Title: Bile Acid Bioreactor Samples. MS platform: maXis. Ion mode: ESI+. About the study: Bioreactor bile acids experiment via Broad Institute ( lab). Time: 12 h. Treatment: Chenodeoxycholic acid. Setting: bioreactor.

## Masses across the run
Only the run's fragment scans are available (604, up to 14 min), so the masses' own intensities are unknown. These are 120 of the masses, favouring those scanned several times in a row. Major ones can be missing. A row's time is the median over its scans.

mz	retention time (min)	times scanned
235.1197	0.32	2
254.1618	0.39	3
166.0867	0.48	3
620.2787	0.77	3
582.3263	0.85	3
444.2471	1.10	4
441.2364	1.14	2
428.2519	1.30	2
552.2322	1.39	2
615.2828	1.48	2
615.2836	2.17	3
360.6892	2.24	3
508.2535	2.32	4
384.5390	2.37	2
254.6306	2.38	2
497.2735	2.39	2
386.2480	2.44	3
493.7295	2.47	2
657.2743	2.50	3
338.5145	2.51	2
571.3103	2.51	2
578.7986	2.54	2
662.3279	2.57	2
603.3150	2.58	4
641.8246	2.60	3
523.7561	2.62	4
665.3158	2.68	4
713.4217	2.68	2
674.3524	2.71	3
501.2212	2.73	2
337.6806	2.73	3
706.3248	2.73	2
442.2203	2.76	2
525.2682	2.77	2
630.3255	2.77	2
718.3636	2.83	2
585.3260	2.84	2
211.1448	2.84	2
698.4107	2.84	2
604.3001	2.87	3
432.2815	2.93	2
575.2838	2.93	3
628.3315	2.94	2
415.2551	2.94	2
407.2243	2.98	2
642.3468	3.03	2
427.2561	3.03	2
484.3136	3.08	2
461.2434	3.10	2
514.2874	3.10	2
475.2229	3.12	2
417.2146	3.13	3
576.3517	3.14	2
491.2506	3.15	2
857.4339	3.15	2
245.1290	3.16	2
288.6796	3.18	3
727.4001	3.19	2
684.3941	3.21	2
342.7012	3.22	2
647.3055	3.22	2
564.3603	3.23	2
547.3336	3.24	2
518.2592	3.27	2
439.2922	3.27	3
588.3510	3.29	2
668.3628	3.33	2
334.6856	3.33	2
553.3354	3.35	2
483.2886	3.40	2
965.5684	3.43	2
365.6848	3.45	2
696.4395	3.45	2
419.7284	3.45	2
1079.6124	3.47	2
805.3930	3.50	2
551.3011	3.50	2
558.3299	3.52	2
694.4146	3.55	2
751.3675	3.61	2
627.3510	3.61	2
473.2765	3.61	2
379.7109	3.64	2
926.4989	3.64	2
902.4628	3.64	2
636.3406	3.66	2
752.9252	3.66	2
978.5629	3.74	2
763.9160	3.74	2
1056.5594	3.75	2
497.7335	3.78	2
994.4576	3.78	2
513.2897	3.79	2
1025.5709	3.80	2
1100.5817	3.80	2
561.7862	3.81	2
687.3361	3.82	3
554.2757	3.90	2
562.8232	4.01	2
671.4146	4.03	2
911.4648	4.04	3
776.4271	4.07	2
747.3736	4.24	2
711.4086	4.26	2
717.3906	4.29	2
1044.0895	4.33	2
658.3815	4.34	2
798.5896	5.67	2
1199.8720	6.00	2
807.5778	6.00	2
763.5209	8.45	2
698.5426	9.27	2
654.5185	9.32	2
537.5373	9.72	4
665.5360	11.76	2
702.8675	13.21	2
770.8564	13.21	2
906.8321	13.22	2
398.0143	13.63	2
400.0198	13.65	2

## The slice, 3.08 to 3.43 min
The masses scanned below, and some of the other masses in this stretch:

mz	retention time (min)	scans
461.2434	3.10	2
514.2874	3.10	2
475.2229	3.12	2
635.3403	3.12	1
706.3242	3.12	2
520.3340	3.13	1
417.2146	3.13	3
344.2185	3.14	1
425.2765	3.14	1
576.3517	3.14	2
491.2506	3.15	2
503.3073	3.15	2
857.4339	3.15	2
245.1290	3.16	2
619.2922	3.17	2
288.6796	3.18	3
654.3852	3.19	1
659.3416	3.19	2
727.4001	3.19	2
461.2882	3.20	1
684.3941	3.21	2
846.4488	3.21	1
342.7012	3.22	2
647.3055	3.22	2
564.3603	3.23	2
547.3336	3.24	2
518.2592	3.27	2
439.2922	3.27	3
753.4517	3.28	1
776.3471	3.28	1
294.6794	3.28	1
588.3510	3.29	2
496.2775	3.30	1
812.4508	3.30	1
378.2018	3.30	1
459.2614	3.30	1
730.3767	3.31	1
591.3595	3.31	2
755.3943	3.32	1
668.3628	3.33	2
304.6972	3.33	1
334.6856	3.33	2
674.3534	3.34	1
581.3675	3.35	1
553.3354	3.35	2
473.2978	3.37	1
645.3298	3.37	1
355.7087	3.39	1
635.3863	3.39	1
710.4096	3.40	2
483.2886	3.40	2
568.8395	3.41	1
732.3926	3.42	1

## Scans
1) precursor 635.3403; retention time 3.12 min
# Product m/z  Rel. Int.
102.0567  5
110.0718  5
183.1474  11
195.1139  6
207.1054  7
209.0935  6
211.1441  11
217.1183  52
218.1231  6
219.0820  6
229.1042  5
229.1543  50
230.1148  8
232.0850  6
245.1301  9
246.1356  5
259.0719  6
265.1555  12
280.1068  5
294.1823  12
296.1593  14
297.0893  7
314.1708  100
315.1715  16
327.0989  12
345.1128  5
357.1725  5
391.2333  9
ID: Ion C30H47N6O9+, likely [M+H]+ of C30H46N6O9; structure open. This scan alone may not settle the call. Estimated probability 0.87.
Peak assignments: 314.1708 C14H24N3O5+; 229.1543 C11H21N2O3+; 211.1441 C11H19N2O2+; 195.1139 C10H15N2O2+; 110.0718 C5H8N3+; 102.0567 C4H8NO2+
Structure candidates for C30H46N6O9 [M+H]+, most likely first: CC(C)CC(NC(=O)C1CCCN1C(=O)C1CCC(=O)N1)C(=O)N1CCCC1C(=O)N1CCCC1C(=O)NC(C(=O)O)C(C)O (in silico): 0.11; something else: 0.89

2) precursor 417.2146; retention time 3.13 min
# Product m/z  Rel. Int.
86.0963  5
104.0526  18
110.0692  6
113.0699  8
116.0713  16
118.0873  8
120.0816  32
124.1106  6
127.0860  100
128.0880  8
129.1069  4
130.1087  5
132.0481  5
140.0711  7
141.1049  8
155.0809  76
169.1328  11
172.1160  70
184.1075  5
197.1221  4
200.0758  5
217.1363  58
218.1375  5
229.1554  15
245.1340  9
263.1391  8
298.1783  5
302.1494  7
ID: Ion C21H29N4O5+, likely [M+H]+ of C21H28N4O5; structure open. This scan alone may not settle the call. Estimated probability 0.93.
Peak assignments: 302.1494 C16H20N3O3+; 263.1391 C14H19N2O3+; 245.1340 C19H17+; 229.1554 C11H21N2O3+; 197.1221 C5H17N4O4+; 184.1075 C8H14N3O2+; 169.1328 C9H17N2O+; 155.0809 C7H11N2O2+; 140.0711 C7H10NO2+; 127.0860 C6H11N2O+; 124.1106 C8H14N+; 120.0816 C8H10N+; 118.0873 C5H12NO2+; 116.0713 C5H10NO2+; 113.0699 C5H9N2O+; 86.0963 C5H12N+
Structure candidates for C21H28N4O5 [M+H]+, most likely first: NCC(=O)N1CCCC1C(=O)NC(Cc1ccccc1)C(=O)N1CCCC1C(=O)O (in silico): 0.16; something else: 0.84

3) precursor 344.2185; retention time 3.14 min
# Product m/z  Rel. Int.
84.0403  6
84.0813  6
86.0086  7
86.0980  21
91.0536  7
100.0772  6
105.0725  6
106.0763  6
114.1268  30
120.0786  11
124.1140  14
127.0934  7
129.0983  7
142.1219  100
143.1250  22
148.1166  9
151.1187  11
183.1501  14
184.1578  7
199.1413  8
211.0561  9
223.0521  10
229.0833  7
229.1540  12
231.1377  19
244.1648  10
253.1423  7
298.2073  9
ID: Ion formula probably C16H30N3O5+. This scan alone may not settle the call. Estimated probability 0.87.
Peak assignments: 253.1423 C14H21O4+ (loss of C2H9N3O); 244.1648 C11H22N3O3+; 231.1377 C15H19O2+; 229.1540 C11H21N2O3+; 229.0833 C9H13N2O5+; 183.1501 C10H19N2O+; 142.1219 C8H16NO+; 114.1268 C7H16N+; 100.0772 C5H10NO+; 91.0536 C7H7+; 86.0980 C5H12N+; 84.0813 C5H10N+

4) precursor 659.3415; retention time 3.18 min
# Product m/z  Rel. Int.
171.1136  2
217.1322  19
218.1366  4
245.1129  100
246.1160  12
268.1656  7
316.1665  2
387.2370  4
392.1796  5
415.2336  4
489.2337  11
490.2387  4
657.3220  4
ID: [M+H]+ of C32H46N6O9; probably CC(NC(=O)C(N)C(C)C)C(=O)N1CCCC1C(=O)NC(Cc1ccccc1)C(=O)N1CCCC1C(=O)NC(CCC(=O)O)C(=O)O or a near isomer. Estimated probability 0.80.
Peak assignments: 268.1656 C13H22N3O3+; 217.1322 C13H17N2O+

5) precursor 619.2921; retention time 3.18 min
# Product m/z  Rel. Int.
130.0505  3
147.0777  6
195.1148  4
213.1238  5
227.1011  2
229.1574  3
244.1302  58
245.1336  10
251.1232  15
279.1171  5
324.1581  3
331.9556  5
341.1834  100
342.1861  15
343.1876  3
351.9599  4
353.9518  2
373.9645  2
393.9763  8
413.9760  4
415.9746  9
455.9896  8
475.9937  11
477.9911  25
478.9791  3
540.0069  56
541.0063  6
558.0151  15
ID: Ion C29H43N6O7S+, likely [M+H]+ of C29H42N6O7S; structure open. Estimated probability 0.86.
Peak assignments: 213.1238 C10H17N2O3+; 147.0777 C5H11N2O3+
Structure candidates for C29H42N6O7S [M+H]+, most likely first: CSCCC(N)C(=O)NC(Cc1ccccc1)C(=O)N1CCCC1C(=O)N1CCCC1C(=O)NC(CCC(N)=O)C(=O)O (in silico): 0.19; something else: 0.81

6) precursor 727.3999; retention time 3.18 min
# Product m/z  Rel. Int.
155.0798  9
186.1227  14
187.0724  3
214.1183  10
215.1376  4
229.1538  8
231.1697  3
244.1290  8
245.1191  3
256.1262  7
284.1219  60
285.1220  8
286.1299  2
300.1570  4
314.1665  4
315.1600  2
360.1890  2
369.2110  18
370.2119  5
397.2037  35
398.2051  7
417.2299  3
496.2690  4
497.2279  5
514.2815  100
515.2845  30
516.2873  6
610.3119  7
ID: Ion formula probably C32H55N8O11+. Estimated probability 0.88.
Peak assignments: 214.1183 C9H16N3O3+; 186.1227 C8H16N3O2+

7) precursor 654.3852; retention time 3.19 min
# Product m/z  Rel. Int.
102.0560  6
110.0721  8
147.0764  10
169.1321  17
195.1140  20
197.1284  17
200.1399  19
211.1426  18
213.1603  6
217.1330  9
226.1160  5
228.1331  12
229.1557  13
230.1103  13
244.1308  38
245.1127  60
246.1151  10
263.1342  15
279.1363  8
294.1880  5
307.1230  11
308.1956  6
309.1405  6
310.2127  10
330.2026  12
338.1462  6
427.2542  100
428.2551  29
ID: Ion formula probably C31H53N6O9+. What was isolated is the M+1 isotope of that ion. Estimated probability 0.57.

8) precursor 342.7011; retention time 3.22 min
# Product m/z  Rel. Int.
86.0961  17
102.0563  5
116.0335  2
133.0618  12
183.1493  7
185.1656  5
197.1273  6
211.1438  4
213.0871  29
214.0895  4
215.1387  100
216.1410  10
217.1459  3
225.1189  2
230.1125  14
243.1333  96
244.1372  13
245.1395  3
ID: Small ions: 102.0563 C4H8NO2+, 86.0961 C5H12N+. Commonly read as 86.0961 (leucine or isoleucine immonium), though other structures fit.

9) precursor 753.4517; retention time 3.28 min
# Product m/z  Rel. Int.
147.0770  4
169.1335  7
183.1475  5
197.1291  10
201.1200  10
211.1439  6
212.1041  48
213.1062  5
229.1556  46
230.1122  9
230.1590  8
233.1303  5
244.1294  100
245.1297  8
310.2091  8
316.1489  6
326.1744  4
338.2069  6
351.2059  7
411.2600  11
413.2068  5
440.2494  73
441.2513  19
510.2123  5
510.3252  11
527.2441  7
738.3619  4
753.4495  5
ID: Ion C35H61N8O10+, likely [M+H]+ of C35H60N8O10; structure open. Estimated probability 0.80.
Peak assignments: 753.4495 C35H61N8O10+ precursor; 527.2441 C22H35N6O9+; 510.2123 C23H32N3O10+; 229.1556 C11H21N2O3+; 212.1041 C9H14N3O3+; 211.1439 C11H19N2O2+; 197.1291 C10H17N2O2+; 169.1335 C9H17N2O+; 147.0770 C5H11N2O3+

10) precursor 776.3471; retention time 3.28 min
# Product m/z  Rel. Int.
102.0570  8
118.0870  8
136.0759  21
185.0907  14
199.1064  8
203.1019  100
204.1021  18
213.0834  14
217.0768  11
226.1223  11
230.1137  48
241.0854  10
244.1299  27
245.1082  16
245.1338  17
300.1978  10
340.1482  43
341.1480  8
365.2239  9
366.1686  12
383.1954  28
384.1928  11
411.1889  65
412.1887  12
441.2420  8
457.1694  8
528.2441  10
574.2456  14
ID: Ion C35H50N7O13+, likely [M+H]+ of C35H49N7O13; structure open. Estimated probability 0.88. Class: Polypeptides. This scan alone may not settle the call.
Peak assignments: 226.1223 C15H16NO+; 213.0834 C4H13N4O6+; 204.1021 C12H14NO2+; 199.1064 C9H15N2O3+; 136.0759 C8H10NO+; 118.0870 C5H12NO2+

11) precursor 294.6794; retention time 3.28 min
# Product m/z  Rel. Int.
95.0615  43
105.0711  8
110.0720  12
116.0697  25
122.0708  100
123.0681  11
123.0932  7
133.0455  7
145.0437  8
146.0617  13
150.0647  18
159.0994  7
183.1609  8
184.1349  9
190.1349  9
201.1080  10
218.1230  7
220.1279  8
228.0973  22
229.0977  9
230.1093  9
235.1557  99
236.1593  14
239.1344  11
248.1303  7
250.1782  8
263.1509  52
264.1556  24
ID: No annotation.

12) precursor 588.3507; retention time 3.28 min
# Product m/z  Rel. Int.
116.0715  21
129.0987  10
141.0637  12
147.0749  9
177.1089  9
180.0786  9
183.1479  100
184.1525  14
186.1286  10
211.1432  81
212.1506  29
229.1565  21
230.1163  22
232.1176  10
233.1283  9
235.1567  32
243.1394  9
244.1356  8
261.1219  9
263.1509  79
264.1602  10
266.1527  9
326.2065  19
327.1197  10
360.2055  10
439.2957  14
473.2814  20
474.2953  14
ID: Small ions: 147.0749 C5H11N2O3+, 116.0715 C5H10NO2+.

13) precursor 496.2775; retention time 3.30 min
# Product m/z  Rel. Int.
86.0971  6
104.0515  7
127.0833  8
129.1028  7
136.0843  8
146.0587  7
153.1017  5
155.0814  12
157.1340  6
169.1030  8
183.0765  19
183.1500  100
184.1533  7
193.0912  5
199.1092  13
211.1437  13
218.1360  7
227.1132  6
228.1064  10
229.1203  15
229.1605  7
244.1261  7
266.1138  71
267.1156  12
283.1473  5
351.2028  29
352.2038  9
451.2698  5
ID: Ion C23H38N5O7+, likely [M+H]+ of C23H37N5O7; structure open. This scan alone may not settle the call. Estimated probability 0.74.
Peak assignments: 283.1473 C10H23N2O7+; 266.1138 C12H16N3O4+; 244.1261 C5H18N5O6+; 229.1605 C16H21O+; 211.1437 C11H19N2O2+; 199.1092 C9H15N2O3+; 193.0912 C5H13N4O4+; 183.1500 C10H19N2O+; 183.0765 C8H11N2O3+; 169.1030 C13H13+; 157.1340 C8H17N2O+; 155.0814 C7H11N2O2+; 153.1017 C8H13N2O+; 129.1028 C6H13N2O+; 86.0971 C5H12N+

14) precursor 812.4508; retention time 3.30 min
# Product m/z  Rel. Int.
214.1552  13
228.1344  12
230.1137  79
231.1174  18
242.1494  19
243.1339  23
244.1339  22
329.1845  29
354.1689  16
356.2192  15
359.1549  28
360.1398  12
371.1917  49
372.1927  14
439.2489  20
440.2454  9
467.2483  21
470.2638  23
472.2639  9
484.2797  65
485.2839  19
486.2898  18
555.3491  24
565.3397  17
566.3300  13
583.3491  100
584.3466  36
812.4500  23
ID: Ion C36H62N9O12+, likely [M+H]+ of C36H61N9O12; structure open. Estimated probability 0.72.
Peak assignments: 812.4500 C36H62N9O12+ precursor; 228.1344 C10H18N3O3+; 214.1552 C10H20N3O2+

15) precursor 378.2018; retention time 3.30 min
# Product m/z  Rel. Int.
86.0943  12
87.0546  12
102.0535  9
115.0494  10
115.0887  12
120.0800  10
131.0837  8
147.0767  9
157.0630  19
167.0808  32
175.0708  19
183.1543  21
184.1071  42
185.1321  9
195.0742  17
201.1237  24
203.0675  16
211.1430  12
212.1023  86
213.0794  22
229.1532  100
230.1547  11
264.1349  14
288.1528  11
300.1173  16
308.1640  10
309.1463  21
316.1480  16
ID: Reads as magnesium adduct ion (MgC18H30N2O5+). Estimated probability 0.60.

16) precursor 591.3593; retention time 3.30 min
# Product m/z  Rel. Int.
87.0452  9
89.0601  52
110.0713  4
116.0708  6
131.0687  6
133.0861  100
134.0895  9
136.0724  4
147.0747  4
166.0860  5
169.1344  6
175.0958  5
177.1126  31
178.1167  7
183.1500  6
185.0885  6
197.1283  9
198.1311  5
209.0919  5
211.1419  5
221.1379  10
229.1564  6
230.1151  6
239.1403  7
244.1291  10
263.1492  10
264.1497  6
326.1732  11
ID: [M+H]+ of C26H54O14, probably HO-PEG13-OH, OCCOCCOCCOCCOCCOCCOCCOCCOCCOCCOCCOCCOCCO. Estimated probability 0.78. Class: Organooxygen compounds.
Peak assignments: 263.1492 C12H23O6+; 239.1403 C17H19O+; 229.1564 C16H21O+; 221.1379 C10H21O5+; 177.1126 C8H17O4+; 175.0958 C8H15O4+; 133.0861 C6H13O3+; 131.0687 C6H11O3+; 89.0601 C4H9O2+; 87.0452 C4H7O2+
Structure candidates for C26H54O14 [M+H]+, most likely first: HO-PEG13-OH, OCCOCCOCCOCCOCCOCCOCCOCCOCCOCCOCCOCCOCCO: 0.78; something else: 0.22

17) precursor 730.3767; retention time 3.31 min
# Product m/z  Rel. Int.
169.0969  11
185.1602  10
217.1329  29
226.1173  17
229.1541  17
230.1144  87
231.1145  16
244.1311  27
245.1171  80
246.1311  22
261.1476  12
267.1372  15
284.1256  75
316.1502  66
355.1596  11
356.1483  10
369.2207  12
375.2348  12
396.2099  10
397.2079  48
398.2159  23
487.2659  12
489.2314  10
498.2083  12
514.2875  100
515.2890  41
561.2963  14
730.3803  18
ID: Formula candidates: C39H56NO12+ 0.08.

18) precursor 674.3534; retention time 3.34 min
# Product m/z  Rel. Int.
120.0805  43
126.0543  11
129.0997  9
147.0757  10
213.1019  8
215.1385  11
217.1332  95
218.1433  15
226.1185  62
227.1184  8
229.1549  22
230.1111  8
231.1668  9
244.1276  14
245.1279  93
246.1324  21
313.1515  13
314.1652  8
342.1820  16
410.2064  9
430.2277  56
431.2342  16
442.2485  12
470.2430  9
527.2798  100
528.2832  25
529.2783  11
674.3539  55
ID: [M+H]+ of C32H47N7O9; probably CC(C)C(NC(=O)C(CO)NC(=O)C(CCC(N)=O)NC(=O)C1CCCN1C(=O)C1CCCN1C(=O)C(N)Cc1ccccc1)C(=O)O or a near isomer. Estimated probability 0.72.
Peak assignments: 674.3539 C32H48N7O9+ precursor; 245.1279 C14H17N2O2+; 229.1549 C11H21N2O3+; 227.1184 C14H15N2O+; 226.1185 C10H16N3O3+; 217.1332 C13H17N2O+; 215.1385 C10H19N2O3+; 213.1019 C13H13N2O+; 147.0757 C5H11N2O3+; 126.0543 C6H8NO2+; 120.0805 C8H10N+

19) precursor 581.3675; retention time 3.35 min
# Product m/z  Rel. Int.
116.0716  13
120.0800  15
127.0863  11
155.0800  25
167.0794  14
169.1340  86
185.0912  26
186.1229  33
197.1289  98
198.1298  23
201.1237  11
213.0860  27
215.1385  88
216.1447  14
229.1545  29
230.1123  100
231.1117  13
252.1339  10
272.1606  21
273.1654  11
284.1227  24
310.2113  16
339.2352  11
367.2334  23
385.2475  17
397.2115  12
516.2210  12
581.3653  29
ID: [M+H]+ of C28H48N6O7; a weak lead is CC(C)CC(NC(=O)C(NC(=O)C1CCCN1)C(C)C)C(=O)NCC(=O)N1CCCC1C(=O)NC(C(=O)O)C(C)C or something close to it. Estimated probability 0.51.
Peak assignments: 581.3653 C28H49N6O7+ precursor; 397.2115 C18H29N4O6+; 272.1606 C12H22N3O4+; 252.1339 C12H18N3O3+; 231.1117 C13H15N2O2+; 230.1123 C9H16N3O4+; 229.1545 C11H21N2O3+; 215.1385 C10H19N2O3+; 201.1237 C9H17N2O3+; 197.1289 C10H17N2O2+; 186.1229 C8H16N3O2+; 185.0912 C8H13N2O3+; 169.1340 C9H17N2O+; 127.0863 C6H11N2O+; 120.0800 C8H10N+; 116.0716 C5H10NO2+
Structure candidates for C28H48N6O7 [M+H]+, most likely first: CC(C)CC(NC(=O)C(NC(=O)C1CCCN1)C(C)C)C(=O)NCC(=O)N1CCCC1C(=O)NC(C(=O)O)C(C)C: 0.41; something else: 0.59

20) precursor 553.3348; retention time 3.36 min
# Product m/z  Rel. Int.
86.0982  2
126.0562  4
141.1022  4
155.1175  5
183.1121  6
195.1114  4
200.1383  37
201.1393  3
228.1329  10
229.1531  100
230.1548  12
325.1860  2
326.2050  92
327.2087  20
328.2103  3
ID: [M+H]+ of C26H44N6O7; a weak lead is CCC(C)C(NC(=O)C(N)CC(N)=O)C(=O)N1CCCC1C(=O)N1CCCC1C(=O)NC(CC(C)C)C(=O)O or something close to it. This scan alone may not settle the call. Estimated probability 0.52.
Peak assignments: 229.1531 C11H21N2O3+; 228.1329 C10H18N3O3+; 200.1383 C9H18N3O2+; 183.1121 C9H15N2O2+; 155.1175 C8H15N2O+; 141.1022 C7H13N2O+; 126.0562 C6H8NO2+

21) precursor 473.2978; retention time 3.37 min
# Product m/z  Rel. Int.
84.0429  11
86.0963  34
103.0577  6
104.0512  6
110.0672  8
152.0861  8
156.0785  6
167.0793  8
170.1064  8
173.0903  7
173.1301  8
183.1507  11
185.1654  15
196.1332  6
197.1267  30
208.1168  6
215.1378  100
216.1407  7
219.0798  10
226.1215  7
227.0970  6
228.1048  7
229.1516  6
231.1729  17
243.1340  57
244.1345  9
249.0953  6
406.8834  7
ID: Ion C22H41N4O7+, likely [M+H]+ of C22H40N4O7; structure open. This scan alone may not settle the call. Estimated probability 0.87.
Peak assignments: 243.1340 C11H19N2O4+; 227.0970 C5H15N4O6+; 226.1215 C15H16NO+; 219.0798 C16H11O+; 215.1378 C10H19N2O3+; 208.1168 C8H18NO5+; 197.1267 C10H17N2O2+; 196.1332 C11H18NO2+; 185.1654 C10H21N2O+; 183.1507 C10H19N2O+; 173.1301 C8H17N2O2+; 173.0903 C7H13N2O3+; 104.0512 C7H6N+; 86.0963 C5H12N+

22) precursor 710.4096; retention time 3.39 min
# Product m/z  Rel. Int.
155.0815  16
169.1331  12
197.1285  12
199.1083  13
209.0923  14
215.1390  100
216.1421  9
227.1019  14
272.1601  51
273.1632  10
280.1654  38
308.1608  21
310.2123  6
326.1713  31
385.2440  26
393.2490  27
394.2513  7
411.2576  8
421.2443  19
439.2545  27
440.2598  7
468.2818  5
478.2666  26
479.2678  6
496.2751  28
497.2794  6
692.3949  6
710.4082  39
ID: [M+H]+ of C33H55N7O10; a weak lead is CC(C)CC(NC(=O)C(NC(=O)C1CCCN1C(=O)C(N)CCC(=O)O)C(C)C)C(=O)NCC(=O)N1CCCC1C(=O)NC(C(=O)O)C(C)C or something close to it. Estimated probability 0.66.
Peak assignments: 710.4082 C33H56N7O10+ precursor; 692.3949 C33H54N7O9+ (loss of H2O); 310.2123 C16H28N3O3+; 280.1654 C14H22N3O3+; 215.1390 C10H19N2O3+; 209.0923 C10H13N2O3+; 199.1083 C9H15N2O3+; 197.1285 C10H17N2O2+; 169.1331 C9H17N2O+; 155.0815 C7H11N2O2+

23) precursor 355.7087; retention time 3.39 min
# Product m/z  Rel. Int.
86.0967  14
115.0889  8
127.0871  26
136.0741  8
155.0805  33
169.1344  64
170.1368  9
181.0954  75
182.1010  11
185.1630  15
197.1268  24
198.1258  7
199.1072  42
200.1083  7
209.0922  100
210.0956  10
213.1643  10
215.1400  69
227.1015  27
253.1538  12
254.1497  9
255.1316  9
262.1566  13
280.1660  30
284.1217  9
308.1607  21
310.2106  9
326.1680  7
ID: Small ions: 86.0967 C5H12N+.

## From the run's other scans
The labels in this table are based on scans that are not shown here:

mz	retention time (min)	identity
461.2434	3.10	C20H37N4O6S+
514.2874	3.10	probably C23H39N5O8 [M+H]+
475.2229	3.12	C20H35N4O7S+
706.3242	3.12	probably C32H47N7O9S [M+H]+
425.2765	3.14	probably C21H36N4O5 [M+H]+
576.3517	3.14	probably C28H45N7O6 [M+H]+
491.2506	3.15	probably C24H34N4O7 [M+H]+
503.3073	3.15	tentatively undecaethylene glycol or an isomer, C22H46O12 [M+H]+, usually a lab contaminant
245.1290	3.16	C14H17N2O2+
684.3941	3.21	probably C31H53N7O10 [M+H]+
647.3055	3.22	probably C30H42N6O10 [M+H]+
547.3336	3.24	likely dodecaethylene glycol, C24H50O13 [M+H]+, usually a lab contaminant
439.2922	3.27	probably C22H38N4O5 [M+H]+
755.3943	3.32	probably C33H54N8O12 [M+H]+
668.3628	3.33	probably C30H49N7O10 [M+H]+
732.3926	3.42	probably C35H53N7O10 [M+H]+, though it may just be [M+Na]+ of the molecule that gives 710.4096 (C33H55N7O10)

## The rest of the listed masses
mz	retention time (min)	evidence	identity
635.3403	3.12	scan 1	probably C30H46N6O9 [M+H]+
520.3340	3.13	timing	probably [M+NH4]+ of the molecule that gives 503.3073 (tentatively undecaethylene glycol or an isomer), usually a lab contaminant
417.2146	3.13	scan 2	probably C21H28N4O5 [M+H]+
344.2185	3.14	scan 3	tentatively C16H30N3O5+
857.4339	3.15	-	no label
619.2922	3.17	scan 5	probably C29H42N6O7S [M+H]+
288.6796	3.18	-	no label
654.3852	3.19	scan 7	perhaps an isotope peak of C31H53N6O9+
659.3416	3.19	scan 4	likely CC(NC(=O)C(N)C(C)C)C(=O)N1CCCC1C(=O)NC(Cc1ccccc1)C(=O)N1CCCC1C(=O)NC(CCC(=O)O)C(=O)O or an isomer, C32H46N6O9 [M+H]+
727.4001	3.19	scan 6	tentatively C32H55N8O11+
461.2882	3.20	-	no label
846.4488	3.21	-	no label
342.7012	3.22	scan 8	no label
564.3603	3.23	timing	probably [M+NH4]+ of the molecule that gives 547.3336 (likely dodecaethylene glycol), usually a lab contaminant
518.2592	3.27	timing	probably [M+Na]+ of the molecule that gives 496.2775 (C23H37N5O7)
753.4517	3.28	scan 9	probably C35H60N8O10 [M+H]+
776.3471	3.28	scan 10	probably C35H49N7O13 [M+H]+
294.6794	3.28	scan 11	no label
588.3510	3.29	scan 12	no label
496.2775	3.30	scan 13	probably C23H37N5O7 [M+H]+
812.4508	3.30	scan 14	probably C36H61N9O12 [M+H]+
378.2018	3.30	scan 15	probably a magnesium adduct ion
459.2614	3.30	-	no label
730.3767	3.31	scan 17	no label
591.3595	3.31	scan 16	likely HO-PEG13-OH, C26H54O14 [M+H]+, usually a lab contaminant
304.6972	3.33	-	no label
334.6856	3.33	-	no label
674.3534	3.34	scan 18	likely CC(C)C(NC(=O)C(CO)NC(=O)C(CCC(N)=O)NC(=O)C1CCCN1C(=O)C1CCCN1C(=O)C(N)Cc1ccccc1)C(=O)O or an isomer, C32H47N7O9 [M+H]+
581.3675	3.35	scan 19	tentatively CC(C)CC(NC(=O)C(NC(=O)C1CCCN1)C(C)C)C(=O)NCC(=O)N1CCCC1C(=O)NC(C(=O)O)C(C)C or an isomer, C28H48N6O7 [M+H]+
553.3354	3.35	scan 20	tentatively CCC(C)C(NC(=O)C(N)CC(N)=O)C(=O)N1CCCC1C(=O)N1CCCC1C(=O)NC(CC(C)C)C(=O)O or an isomer, C26H44N6O7 [M+H]+
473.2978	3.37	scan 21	probably C22H40N4O7 [M+H]+
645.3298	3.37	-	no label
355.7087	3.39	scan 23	no label
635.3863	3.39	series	likely a PEG-type polymer or detergent, in a series 44.026 Da apart in neutral mass
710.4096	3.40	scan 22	tentatively CC(C)CC(NC(=O)C(NC(=O)C1CCCN1C(=O)C(N)CCC(=O)O)C(C)C)C(=O)NCC(=O)N1CCCC1C(=O)NC(C(=O)O)C(C)C or an isomer, C33H55N7O10 [M+H]+
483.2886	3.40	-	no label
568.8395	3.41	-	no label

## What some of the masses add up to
- At 3.15 min, 2 masses probably come from one molecule, tentatively undecaethylene glycol or an isomer (C22H46O12), usually a lab contaminant: 503.3073 [M+H]+ and 520.3340 [M+NH4]+.
- At 3.24 min, 2 masses probably come from one molecule, likely dodecaethylene glycol (C24H50O13), usually a lab contaminant: 547.3336 [M+H]+ and 564.3603 [M+NH4]+.
- At 3.30 min, 2 masses probably come from one molecule, C23H37N5O7: 496.2775 [M+H]+ and 518.2592 [M+Na]+.